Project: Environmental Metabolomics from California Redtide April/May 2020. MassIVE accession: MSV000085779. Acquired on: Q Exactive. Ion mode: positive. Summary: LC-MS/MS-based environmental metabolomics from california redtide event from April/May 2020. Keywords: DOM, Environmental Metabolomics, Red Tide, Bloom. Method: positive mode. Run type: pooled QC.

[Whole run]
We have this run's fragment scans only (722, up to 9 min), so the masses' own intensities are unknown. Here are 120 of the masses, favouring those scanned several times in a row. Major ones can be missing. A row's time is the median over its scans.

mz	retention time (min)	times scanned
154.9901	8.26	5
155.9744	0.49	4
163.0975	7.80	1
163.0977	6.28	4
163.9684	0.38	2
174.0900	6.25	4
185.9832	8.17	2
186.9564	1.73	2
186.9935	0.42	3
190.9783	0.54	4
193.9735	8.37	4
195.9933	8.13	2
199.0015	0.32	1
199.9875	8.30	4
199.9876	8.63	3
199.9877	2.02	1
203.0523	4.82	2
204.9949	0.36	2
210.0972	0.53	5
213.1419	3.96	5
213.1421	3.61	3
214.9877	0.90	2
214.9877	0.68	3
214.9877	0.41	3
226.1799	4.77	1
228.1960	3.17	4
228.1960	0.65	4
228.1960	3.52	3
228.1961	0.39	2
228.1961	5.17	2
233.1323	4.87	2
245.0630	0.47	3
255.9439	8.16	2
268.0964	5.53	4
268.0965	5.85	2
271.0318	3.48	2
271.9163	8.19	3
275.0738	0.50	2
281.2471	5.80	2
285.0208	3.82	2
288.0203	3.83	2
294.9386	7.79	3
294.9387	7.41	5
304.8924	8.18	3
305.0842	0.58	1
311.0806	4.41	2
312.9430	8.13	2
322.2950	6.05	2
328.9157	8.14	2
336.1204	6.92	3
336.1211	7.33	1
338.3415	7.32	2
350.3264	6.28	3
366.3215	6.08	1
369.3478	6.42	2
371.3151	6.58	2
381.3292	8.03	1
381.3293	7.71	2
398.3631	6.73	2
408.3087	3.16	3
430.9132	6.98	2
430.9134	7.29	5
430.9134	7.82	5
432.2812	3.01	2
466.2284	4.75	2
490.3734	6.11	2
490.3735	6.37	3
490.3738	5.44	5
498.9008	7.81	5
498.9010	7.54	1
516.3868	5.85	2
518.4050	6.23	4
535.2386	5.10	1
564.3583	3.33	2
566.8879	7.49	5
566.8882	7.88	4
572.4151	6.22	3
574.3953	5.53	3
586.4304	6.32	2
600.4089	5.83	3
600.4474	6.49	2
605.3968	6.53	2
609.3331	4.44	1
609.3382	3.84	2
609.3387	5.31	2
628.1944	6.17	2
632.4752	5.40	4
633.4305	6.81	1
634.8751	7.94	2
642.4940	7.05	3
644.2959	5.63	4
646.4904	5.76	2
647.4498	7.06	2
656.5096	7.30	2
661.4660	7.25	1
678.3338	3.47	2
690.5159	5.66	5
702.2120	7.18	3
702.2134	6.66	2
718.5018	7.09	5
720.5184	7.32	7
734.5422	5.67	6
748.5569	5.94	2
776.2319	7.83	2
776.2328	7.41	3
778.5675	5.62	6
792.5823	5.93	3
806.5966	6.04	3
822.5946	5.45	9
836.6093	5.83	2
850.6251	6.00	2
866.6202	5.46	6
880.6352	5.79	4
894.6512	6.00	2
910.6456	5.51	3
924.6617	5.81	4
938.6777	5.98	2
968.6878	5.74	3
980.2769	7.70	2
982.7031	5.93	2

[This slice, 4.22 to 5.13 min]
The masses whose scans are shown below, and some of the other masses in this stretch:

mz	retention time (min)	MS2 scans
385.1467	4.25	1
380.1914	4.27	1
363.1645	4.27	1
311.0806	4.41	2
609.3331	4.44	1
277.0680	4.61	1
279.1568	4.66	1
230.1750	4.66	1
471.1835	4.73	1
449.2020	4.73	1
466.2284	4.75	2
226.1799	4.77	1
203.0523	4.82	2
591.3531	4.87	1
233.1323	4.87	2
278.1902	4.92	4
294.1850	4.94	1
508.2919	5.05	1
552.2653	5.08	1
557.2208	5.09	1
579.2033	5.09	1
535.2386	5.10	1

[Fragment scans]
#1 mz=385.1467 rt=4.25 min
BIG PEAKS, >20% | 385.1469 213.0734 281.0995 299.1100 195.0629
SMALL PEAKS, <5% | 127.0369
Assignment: Likely CC(O)CC(=O)OC(C)CC(=O)OC(C)CC(=O)OC(C)CC(=O)O (C16H26O9, [M+Na]+). Class: Carboxylic acids and derivatives.
Candidates for C16H26O9 [M+Na]+, with the chance of each:
CC(O)CC(=O)OC(C)CC(=O)OC(C)CC(=O)OC(C)CC(=O)O: 0.78
something else: 0.22
Peaks:
m/z 385.1469 C16H26NaO9+ precursor
m/z 299.1100 C12H20NaO7+ (loss of C4H6O2)
m/z 281.0995 C12H18NaO6+
m/z 213.0734 C8H14NaO5+
m/z 195.0629 C8H12NaO4+
m/z 127.0369 C4H8NaO3+

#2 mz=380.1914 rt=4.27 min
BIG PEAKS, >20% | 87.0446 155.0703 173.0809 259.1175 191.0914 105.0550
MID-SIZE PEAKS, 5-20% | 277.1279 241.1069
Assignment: Appears at about the same time as scan 1, and together they fit one molecule, C16H26O9, as [M+Na]+ there and [M+NH4]+ here. Likely CC(O)CC(=O)OC(C)CC(=O)OC(C)CC(=O)OC(C)CC(=O)O (C16H26O9, [M+NH4]+). Class: Carboxylic acids and derivatives.
Candidates for C16H26O9 [M+NH4]+, with the chance of each:
CC(O)CC(=O)OC(C)CC(=O)OC(C)CC(=O)OC(C)CC(=O)O: 0.71
something else: 0.29
Peaks:
m/z 277.1279 C12H21O7+
m/z 259.1175 C12H19O6+
m/z 191.0914 C8H15O5+
m/z 173.0809 C8H13O4+
m/z 155.0703 C8H11O3+
m/z 105.0550 C4H9O3+
m/z 87.0446 C4H7O2+

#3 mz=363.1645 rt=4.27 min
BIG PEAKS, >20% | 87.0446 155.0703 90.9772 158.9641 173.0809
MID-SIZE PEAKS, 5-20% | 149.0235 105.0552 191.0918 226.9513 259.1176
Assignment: Appears at about the same time as scan 1, and together they fit one molecule, C16H26O9, as [M+Na]+ there and [M+H]+ here. Tentatively CC(O)CC(=O)OC(C)CC(=O)OC(C)CC(=O)OC(C)CC(=O)O (C16H26O9, [M+H]+). Class: Carboxylic acids and derivatives.
Candidates for C16H26O9 [M+H]+, with the chance of each:
CC(O)CC(=O)OC(C)CC(=O)OC(C)CC(=O)OC(C)CC(=O)O: 0.61
something else: 0.39
Peaks:
m/z 259.1176 C12H19O6+
m/z 191.0918 C8H15O5+
m/z 173.0809 C8H13O4+
m/z 155.0703 C8H11O3+
m/z 149.0235 C8H5O3+
m/z 105.0552 C4H9O3+
m/z 87.0446 C4H7O2+

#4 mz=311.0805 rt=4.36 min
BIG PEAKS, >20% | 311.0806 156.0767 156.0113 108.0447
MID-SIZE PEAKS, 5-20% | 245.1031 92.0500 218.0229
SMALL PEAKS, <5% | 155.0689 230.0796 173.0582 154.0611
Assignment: Neutral formula C12H14N4O4S ([M+H]+); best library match Sulfadimethoxine, SMILES COc1cc(NS(=O)(=O)c2ccc(N)cc2)nc(OC)n1. Class: Benzene and substituted derivatives.
Peaks:
m/z 311.0806 C12H15N4O4S+ precursor
m/z 245.1031 C12H13N4O2+ (loss of H2O2S)
m/z 218.0229 C6H8N3O4S+ (loss of C6H7N)
m/z 156.0767 C6H10N3O2+
m/z 156.0113 C6H6NO2S+
m/z 154.0611 C6H8N3O2+
m/z 108.0447 C6H6NO+
m/z 92.0500 C6H6N+

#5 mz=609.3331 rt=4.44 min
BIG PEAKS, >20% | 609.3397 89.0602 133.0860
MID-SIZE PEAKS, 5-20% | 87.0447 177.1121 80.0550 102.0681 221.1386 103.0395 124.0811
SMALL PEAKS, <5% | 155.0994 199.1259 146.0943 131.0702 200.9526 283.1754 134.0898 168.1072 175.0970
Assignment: Low-mass fragments fit 103.0395 C4H7O3+, 89.0602 C4H9O2+, 87.0447 C4H7O2+. Formula: undetermined. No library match.

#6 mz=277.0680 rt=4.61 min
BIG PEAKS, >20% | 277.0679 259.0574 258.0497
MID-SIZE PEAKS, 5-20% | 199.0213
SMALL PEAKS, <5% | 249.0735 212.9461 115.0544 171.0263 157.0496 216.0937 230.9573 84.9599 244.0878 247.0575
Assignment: Neutral losses: H2O to 259.0574, CO to 249.0735, C6H6 to 199.0213. Low-mass fragments fit 115.0544 C9H7+. Candidate ion formulas, none certain: C12H14NaO6+ 0.43; C18H13OS+ 0.35. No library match.

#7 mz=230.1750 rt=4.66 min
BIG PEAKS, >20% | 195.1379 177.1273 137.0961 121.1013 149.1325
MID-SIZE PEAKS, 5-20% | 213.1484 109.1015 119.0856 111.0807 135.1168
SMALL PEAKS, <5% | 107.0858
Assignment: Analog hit: 2-((1S)-1-Hydroxypentyl)-4-methoxy-2,3-dihydropyran-6-one | CCCCC(O)C1CC(OC)=CC(=O)O1 | [M+NH4]+ | delta -1.9793 | +CH2 -O. That gives C12H20O3 ([M+NH4]+). Treat the relationship as a lead only.
Peaks:
m/z 213.1484 C12H21O3+ (loss of NH3)
m/z 195.1379 C12H19O2+ (loss of H2O + NH3)
m/z 177.1273 C12H17O+ (loss of 2 H2O + NH3)
m/z 149.1325 C11H17+
m/z 137.0961 C9H13O+
m/z 135.1168 C10H15+
m/z 121.1013 C9H13+
m/z 119.0856 C9H11+
m/z 111.0807 C7H11O+
m/z 109.1015 C8H13+
m/z 107.0858 C8H11+

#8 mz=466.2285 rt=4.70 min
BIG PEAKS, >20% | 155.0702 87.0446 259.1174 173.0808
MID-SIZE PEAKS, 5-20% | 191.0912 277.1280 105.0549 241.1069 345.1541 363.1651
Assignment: Likely CC(O)CC(=O)OC(C)CC(=O)OC(C)CC(=O)OC(C)CC(=O)OC(C)CC(=O)O (C20H32O11, [M+NH4]+). Class: Carboxylic acids and derivatives.
Candidates for C20H32O11 [M+NH4]+, with the chance of each:
CC(O)CC(=O)OC(C)CC(=O)OC(C)CC(=O)OC(C)CC(=O)OC(C)CC(=O)O: 0.74
something else: 0.26
Peaks:
m/z 363.1651 C16H27O9+
m/z 345.1541 C16H25O8+
m/z 277.1280 C12H21O7+
m/z 259.1174 C12H19O6+
m/z 241.1069 C12H17O5+
m/z 191.0912 C8H15O5+
m/z 173.0808 C8H13O4+
m/z 155.0702 C8H11O3+
m/z 105.0549 C4H9O3+
m/z 87.0446 C4H7O2+

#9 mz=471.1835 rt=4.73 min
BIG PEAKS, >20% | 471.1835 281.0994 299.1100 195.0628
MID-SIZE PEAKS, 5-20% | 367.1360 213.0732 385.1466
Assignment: Comes out with scan 8, and the two masses fit one molecule, C20H32O11, as [M+NH4]+ there and [M+Na]+ here. Likely CC(O)CC(=O)OC(C)CC(=O)OC(C)CC(=O)OC(C)CC(=O)OC(C)CC(=O)O (C20H32O11, [M+Na]+).
Candidates for C20H32O11 [M+Na]+, with the chance of each:
CC(O)CC(=O)OC(C)CC(=O)OC(C)CC(=O)OC(C)CC(=O)OC(C)CC(=O)O: 0.78
something else: 0.22
Peaks:
m/z 471.1835 C20H32NaO11+ precursor
m/z 385.1466 C16H26NaO9+ (loss of C4H6O2)
m/z 367.1360 C16H24NaO8+
m/z 299.1100 C12H20NaO7+
m/z 281.0994 C12H18NaO6+
m/z 213.0732 C8H14NaO5+
m/z 195.0628 C8H12NaO4+

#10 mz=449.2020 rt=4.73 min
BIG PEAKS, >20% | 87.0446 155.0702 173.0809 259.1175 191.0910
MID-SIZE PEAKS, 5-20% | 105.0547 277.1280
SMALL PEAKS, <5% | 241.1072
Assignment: Appears at about the same time as scan 8, and together they fit one molecule, C20H32O11, as [M+NH4]+ there and [M+H]+ here. Tentatively CC(O)CC(=O)OC(C)CC(=O)OC(C)CC(=O)OC(C)CC(=O)OC(C)CC(=O)O (C20H32O11, [M+H]+). Class: Carboxylic acids and derivatives.
Candidates, with the chance of each:
CC(O)CC(=O)OC(C)CC(=O)OC(C)CC(=O)OC(C)CC(=O)OC(C)CC(=O)O as [M+H]+: 0.52
CC(O)CC(=O)OC(C)CC(=O)OCC(OC(=O)CC(C)OC(=O)CC(C)O)C(O)CO as [M+H-H2O]+: 0.06
CC(O)CC(=O)OC(C)CC(=O)OCC(O)C(O)COC(=O)CC(C)OC(=O)CC(C)O as [M+H-H2O]+: 0.05
CC(O)CC(=O)OC(C)CC(=O)OC(CO)C(CO)OC(=O)CC(C)OC(=O)CC(C)O as [M+H-H2O]+: 0.05
CC(O)CC(=O)OCC(OC(=O)CC(C)O)C(COC(=O)CC(C)O)OC(=O)CC(C)O as [M+H-H2O]+: 0.04
something else: 0.28
Peaks:
m/z 277.1280 C12H21O7+
m/z 259.1175 C12H19O6+
m/z 241.1072 C12H17O5+
m/z 191.0910 C8H15O5+
m/z 173.0809 C8H13O4+
m/z 155.0702 C8H11O3+
m/z 105.0547 C4H9O3+
m/z 87.0446 C4H7O2+

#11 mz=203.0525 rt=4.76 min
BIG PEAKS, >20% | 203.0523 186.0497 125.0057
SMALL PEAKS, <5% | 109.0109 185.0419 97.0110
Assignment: C12H10OS, seen as [M+H]+. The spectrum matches Diphenylsulfoxide, O=S(c1ccccc1)c1ccccc1 (MSI level 2). Belongs to Benzenoids > Benzene and substituted derivatives.
Peaks:
m/z 203.0523 C12H11OS+ precursor
m/z 186.0497 C12H10S+•
m/z 185.0419 C12H9S+ (loss of H2O)
m/z 125.0057 C6H5OS+ (loss of C6H6)
m/z 109.0109 C6H5S+ (loss of C6H6O)
m/z 97.0110 C5H5S+

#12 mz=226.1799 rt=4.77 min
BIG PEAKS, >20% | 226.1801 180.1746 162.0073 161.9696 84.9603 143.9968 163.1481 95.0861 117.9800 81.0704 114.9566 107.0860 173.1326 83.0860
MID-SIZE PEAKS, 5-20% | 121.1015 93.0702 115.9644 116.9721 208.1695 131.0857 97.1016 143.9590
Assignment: Best ion formula, uncertain: C13H24NO2+.
Peaks:
m/z 226.1801 C13H24NO2+ precursor
m/z 208.1695 C13H22NO+ (loss of H2O)
m/z 180.1746 C12H22N+ (loss of CH2O2)
m/z 173.1326 C13H17+ (loss of 2 H2O + NH3)
m/z 163.1481 C12H19+ (loss of CH5NO2)
m/z 131.0857 C10H11+
m/z 121.1015 C9H13+
m/z 107.0860 C8H11+
m/z 97.1016 C7H13+
m/z 95.0861 C7H11+
m/z 93.0702 C7H9+
m/z 83.0860 C6H11+
m/z 81.0704 C6H9+

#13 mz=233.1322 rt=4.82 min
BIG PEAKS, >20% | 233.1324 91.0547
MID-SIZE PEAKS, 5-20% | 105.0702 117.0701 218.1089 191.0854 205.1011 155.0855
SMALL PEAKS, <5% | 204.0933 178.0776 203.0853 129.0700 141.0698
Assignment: Ion formula C18H17+; adduct and structure open.
Peaks:
m/z 233.1324 C18H17+ precursor
m/z 218.1089 C17H14+•
m/z 205.1011 C16H13+ (loss of C2H4)
m/z 204.0933 C16H12+•
m/z 203.0853 C16H11+ (loss of C2H6)
m/z 191.0854 C15H11+ (loss of C3H6)
m/z 155.0855 C12H11+ (loss of C6H6)
m/z 141.0698 C11H9+ (loss of C7H8)
m/z 129.0700 C10H9+
m/z 117.0701 C9H9+
m/z 105.0702 C8H9+
m/z 91.0547 C7H7+

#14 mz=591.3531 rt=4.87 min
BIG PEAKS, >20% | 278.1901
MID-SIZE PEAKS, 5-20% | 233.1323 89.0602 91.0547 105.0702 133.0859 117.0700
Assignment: Low-mass fragments fit 117.0700 C9H9+, 105.0702 C8H9+, 91.0547 C7H7+, 89.0602 C4H9O2+. Formula: undetermined. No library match.

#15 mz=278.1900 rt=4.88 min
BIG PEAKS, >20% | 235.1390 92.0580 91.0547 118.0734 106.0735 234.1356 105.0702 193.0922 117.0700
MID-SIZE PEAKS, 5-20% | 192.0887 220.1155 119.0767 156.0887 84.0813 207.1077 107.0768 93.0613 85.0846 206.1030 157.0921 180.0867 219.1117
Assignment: Best ion formula, uncertain: C20H24N+. Much of the strong signal is not assigned to this ion.

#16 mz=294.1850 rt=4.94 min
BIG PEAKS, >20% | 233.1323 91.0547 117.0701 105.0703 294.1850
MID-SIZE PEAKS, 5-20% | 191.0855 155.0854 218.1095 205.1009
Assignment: Ion formula C20H24NO+; adduct and structure open.
Peaks:
m/z 294.1850 C20H24NO+ precursor
m/z 233.1323 C18H17+ (loss of C2H7NO)
m/z 218.1095 C17H14+•
m/z 205.1009 C16H13+ (loss of C4H11NO)
m/z 191.0855 C15H11+
m/z 155.0854 C12H11+
m/z 117.0701 C9H9+
m/z 105.0703 C8H9+
m/z 91.0547 C7H7+

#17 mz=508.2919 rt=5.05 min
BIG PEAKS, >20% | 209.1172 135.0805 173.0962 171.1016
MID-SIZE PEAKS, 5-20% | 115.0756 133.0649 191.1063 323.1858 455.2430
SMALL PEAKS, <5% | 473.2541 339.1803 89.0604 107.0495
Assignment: Ion C27H42NO8+, likely [M+NH4]+ of C27H38O8; structure open. Class: Benzene and substituted derivatives.
Peaks:
m/z 473.2541 C27H37O7+ (loss of H2O + NH3)
m/z 455.2430 C27H35O6+ (loss of 2 H2O + NH3)
m/z 339.1803 C18H27O6+
m/z 323.1858 C18H27O5+
m/z 209.1172 C12H17O3+
m/z 191.1063 C12H15O2+
m/z 173.0962 C12H13O+
m/z 171.1016 C9H15O3+
m/z 135.0805 C9H11O+
m/z 133.0649 C9H9O+
m/z 115.0756 C6H11O2+
m/z 107.0495 C7H7O+

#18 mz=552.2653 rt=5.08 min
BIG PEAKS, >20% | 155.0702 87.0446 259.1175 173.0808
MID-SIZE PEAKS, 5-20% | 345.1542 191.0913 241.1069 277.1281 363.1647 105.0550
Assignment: Likely CC(O)CC(=O)OC(C)CC(=O)OC(C)CC(=O)OC(C)CC(=O)OC(C)CC(=O)OC(C)CC(=O)O (C24H38O13, [M+NH4]+).
Candidates for C24H38O13 [M+NH4]+, with the chance of each:
CC(O)CC(=O)OC(C)CC(=O)OC(C)CC(=O)OC(C)CC(=O)OC(C)CC(=O)OC(C)CC(=O)O: 0.76
something else: 0.24
Peaks:
m/z 363.1647 C16H27O9+
m/z 345.1542 C16H25O8+
m/z 277.1281 C12H21O7+
m/z 259.1175 C12H19O6+
m/z 241.1069 C12H17O5+
m/z 191.0913 C8H15O5+
m/z 173.0808 C8H13O4+
m/z 155.0702 C8H11O3+
m/z 105.0550 C4H9O3+
m/z 87.0446 C4H7O2+

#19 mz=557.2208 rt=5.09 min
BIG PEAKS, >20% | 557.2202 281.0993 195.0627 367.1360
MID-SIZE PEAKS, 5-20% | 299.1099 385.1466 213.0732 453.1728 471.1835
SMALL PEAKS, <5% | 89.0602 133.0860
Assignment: Comes out with scan 18, and the two masses fit one molecule, C24H38O13, as [M+NH4]+ there and [M+Na]+ here. Likely CC(O)CC(=O)OC(C)CC(=O)OC(C)CC(=O)OC(C)CC(=O)OC(C)CC(=O)OC(C)CC(=O)O (C24H38O13, [M+Na]+). Class: Carboxylic acids and derivatives.
Candidates for C24H38O13 [M+Na]+, with the chance of each:
CC(O)CC(=O)OC(C)CC(=O)OC(C)CC(=O)OC(C)CC(=O)OC(C)CC(=O)OC(C)CC(=O)O: 0.79
something else: 0.21
Peaks:
m/z 557.2202 C24H38NaO13+ precursor
m/z 471.1835 C20H32NaO11+ (loss of C4H6O2)
m/z 453.1728 C20H30NaO10+
m/z 385.1466 C16H26NaO9+
m/z 367.1360 C16H24NaO8+
m/z 299.1099 C12H20NaO7+
m/z 281.0993 C12H18NaO6+
m/z 213.0732 C8H14NaO5+
m/z 195.0627 C8H12NaO4+
m/z 133.0860 C6H13O3+
m/z 89.0602 C4H9O2+

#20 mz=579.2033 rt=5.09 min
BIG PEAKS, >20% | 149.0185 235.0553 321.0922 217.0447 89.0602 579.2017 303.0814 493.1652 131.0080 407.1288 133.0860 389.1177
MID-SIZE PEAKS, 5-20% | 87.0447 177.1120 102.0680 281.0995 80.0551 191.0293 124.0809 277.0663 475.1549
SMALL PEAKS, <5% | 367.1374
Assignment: Elutes with scan 18, and the two masses fit one molecule, C24H38O13, as [M+NH4]+ there and [M+2Na-H]+ here. From this scan alone: Low-mass fragments fit 89.0602 C4H9O2+, 87.0447 C4H7O2+. Formula: undetermined. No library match.

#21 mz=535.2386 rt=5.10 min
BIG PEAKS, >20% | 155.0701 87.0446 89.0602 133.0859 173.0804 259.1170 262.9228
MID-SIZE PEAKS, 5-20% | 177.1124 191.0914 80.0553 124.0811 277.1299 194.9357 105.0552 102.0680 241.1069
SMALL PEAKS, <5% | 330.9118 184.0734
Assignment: Comes out with scan 18, and together they fit one molecule, C24H38O13, as [M+NH4]+ there and [M+H]+ here. Tentatively CC(O)CC(=O)OC(C)CC(=O)OC(C)CC(=O)OC(C)CC(=O)OC(C)CC(=O)OC(C)CC(=O)O (C24H38O13, [M+H]+).
Candidates for C24H38O13 [M+H]+, with the chance of each:
CC(O)CC(=O)OC(C)CC(=O)OC(C)CC(=O)OC(C)CC(=O)OC(C)CC(=O)OC(C)CC(=O)O: 0.67
something else: 0.33
Peaks:
m/z 277.1299 C12H21O7+
m/z 259.1170 C12H19O6+
m/z 241.1069 C12H17O5+
m/z 191.0914 C8H15O5+
m/z 177.1124 C8H17O4+
m/z 173.0804 C8H13O4+
m/z 155.0701 C8H11O3+
m/z 133.0859 C6H13O3+
m/z 105.0552 C4H9O3+
m/z 89.0602 C4H9O2+
m/z 87.0446 C4H7O2+

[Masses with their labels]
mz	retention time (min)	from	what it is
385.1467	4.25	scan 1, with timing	probably [M+Na]+ of the molecule that gives 380.1914 (C16H26O9)
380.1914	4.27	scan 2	likely CC(O)CC(=O)OC(C)CC(=O)OC(C)CC(=O)OC(C)CC(=O)O, C16H26O9 [M+NH4]+
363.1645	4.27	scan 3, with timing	probably [M+H]+ of the molecule that gives 380.1914 (C16H26O9)
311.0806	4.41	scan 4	putatively Sulfadimethoxine, C12H14N4O4S [M+H]+, often an added standard
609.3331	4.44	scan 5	unknown
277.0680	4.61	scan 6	unknown
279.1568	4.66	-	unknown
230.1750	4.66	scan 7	probably C12H20O3 [M+NH4]+
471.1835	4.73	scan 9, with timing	probably [M+Na]+ of the molecule that gives 466.2284 (C20H32O11)
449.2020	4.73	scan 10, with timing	probably [M+H]+ of the molecule that gives 466.2284 (C20H32O11)
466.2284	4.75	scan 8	likely CC(O)CC(=O)OC(C)CC(=O)OC(C)CC(=O)OC(C)CC(=O)OC(C)CC(=O)O, C20H32O11 [M+NH4]+
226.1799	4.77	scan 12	tentatively C13H24NO2+
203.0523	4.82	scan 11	putatively Diphenylsulfoxide, C12H10OS [M+H]+, usually a lab contaminant
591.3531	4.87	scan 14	unknown
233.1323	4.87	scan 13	C18H17+
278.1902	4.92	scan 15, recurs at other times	tentatively C20H24N+ (the spectrum may be mixed) (perhaps background, or a peak's tail)
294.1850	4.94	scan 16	C20H24NO+
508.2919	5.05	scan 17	probably C27H38O8 [M+NH4]+
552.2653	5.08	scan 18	likely CC(O)CC(=O)OC(C)CC(=O)OC(C)CC(=O)OC(C)CC(=O)OC(C)CC(=O)OC(C)CC(=O)O, C24H38O13 [M+NH4]+, usually a lab contaminant
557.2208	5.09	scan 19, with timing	probably [M+Na]+ of the molecule that gives 552.2653 (C24H38O13), usually a lab contaminant
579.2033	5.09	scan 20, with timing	probably [M+2Na-H]+ of the molecule that gives 552.2653 (C24H38O13), usually a lab contaminant
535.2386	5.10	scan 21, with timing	probably [M+H]+ of the molecule that gives 552.2653 (C24H38O13), usually a lab contaminant

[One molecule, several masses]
- At 4.27 min, 3 masses probably come from one molecule, likely CC(O)CC(=O)OC(C)CC(=O)OC(C)CC(=O)OC(C)CC(=O)O (C16H26O9): 380.1914 [M+NH4]+, 363.1645 [M+H]+ and 385.1467 [M+Na]+.
- At 4.75 min, 3 masses probably come from one molecule, likely CC(O)CC(=O)OC(C)CC(=O)OC(C)CC(=O)OC(C)CC(=O)OC(C)CC(=O)O (C20H32O11): 466.2284 [M+NH4]+, 449.2020 [M+H]+ and 471.1835 [M+Na]+.
- At 5.08 min, 4 masses probably come from one molecule, likely CC(O)CC(=O)OC(C)CC(=O)OC(C)CC(=O)OC(C)CC(=O)OC(C)CC(=O)OC(C)CC(=O)O (C24H38O13), usually a lab contaminant: 552.2653 [M+NH4]+, 535.2386 [M+H]+, 557.2208 [M+Na]+ and 579.2033 [M+2Na-H]+.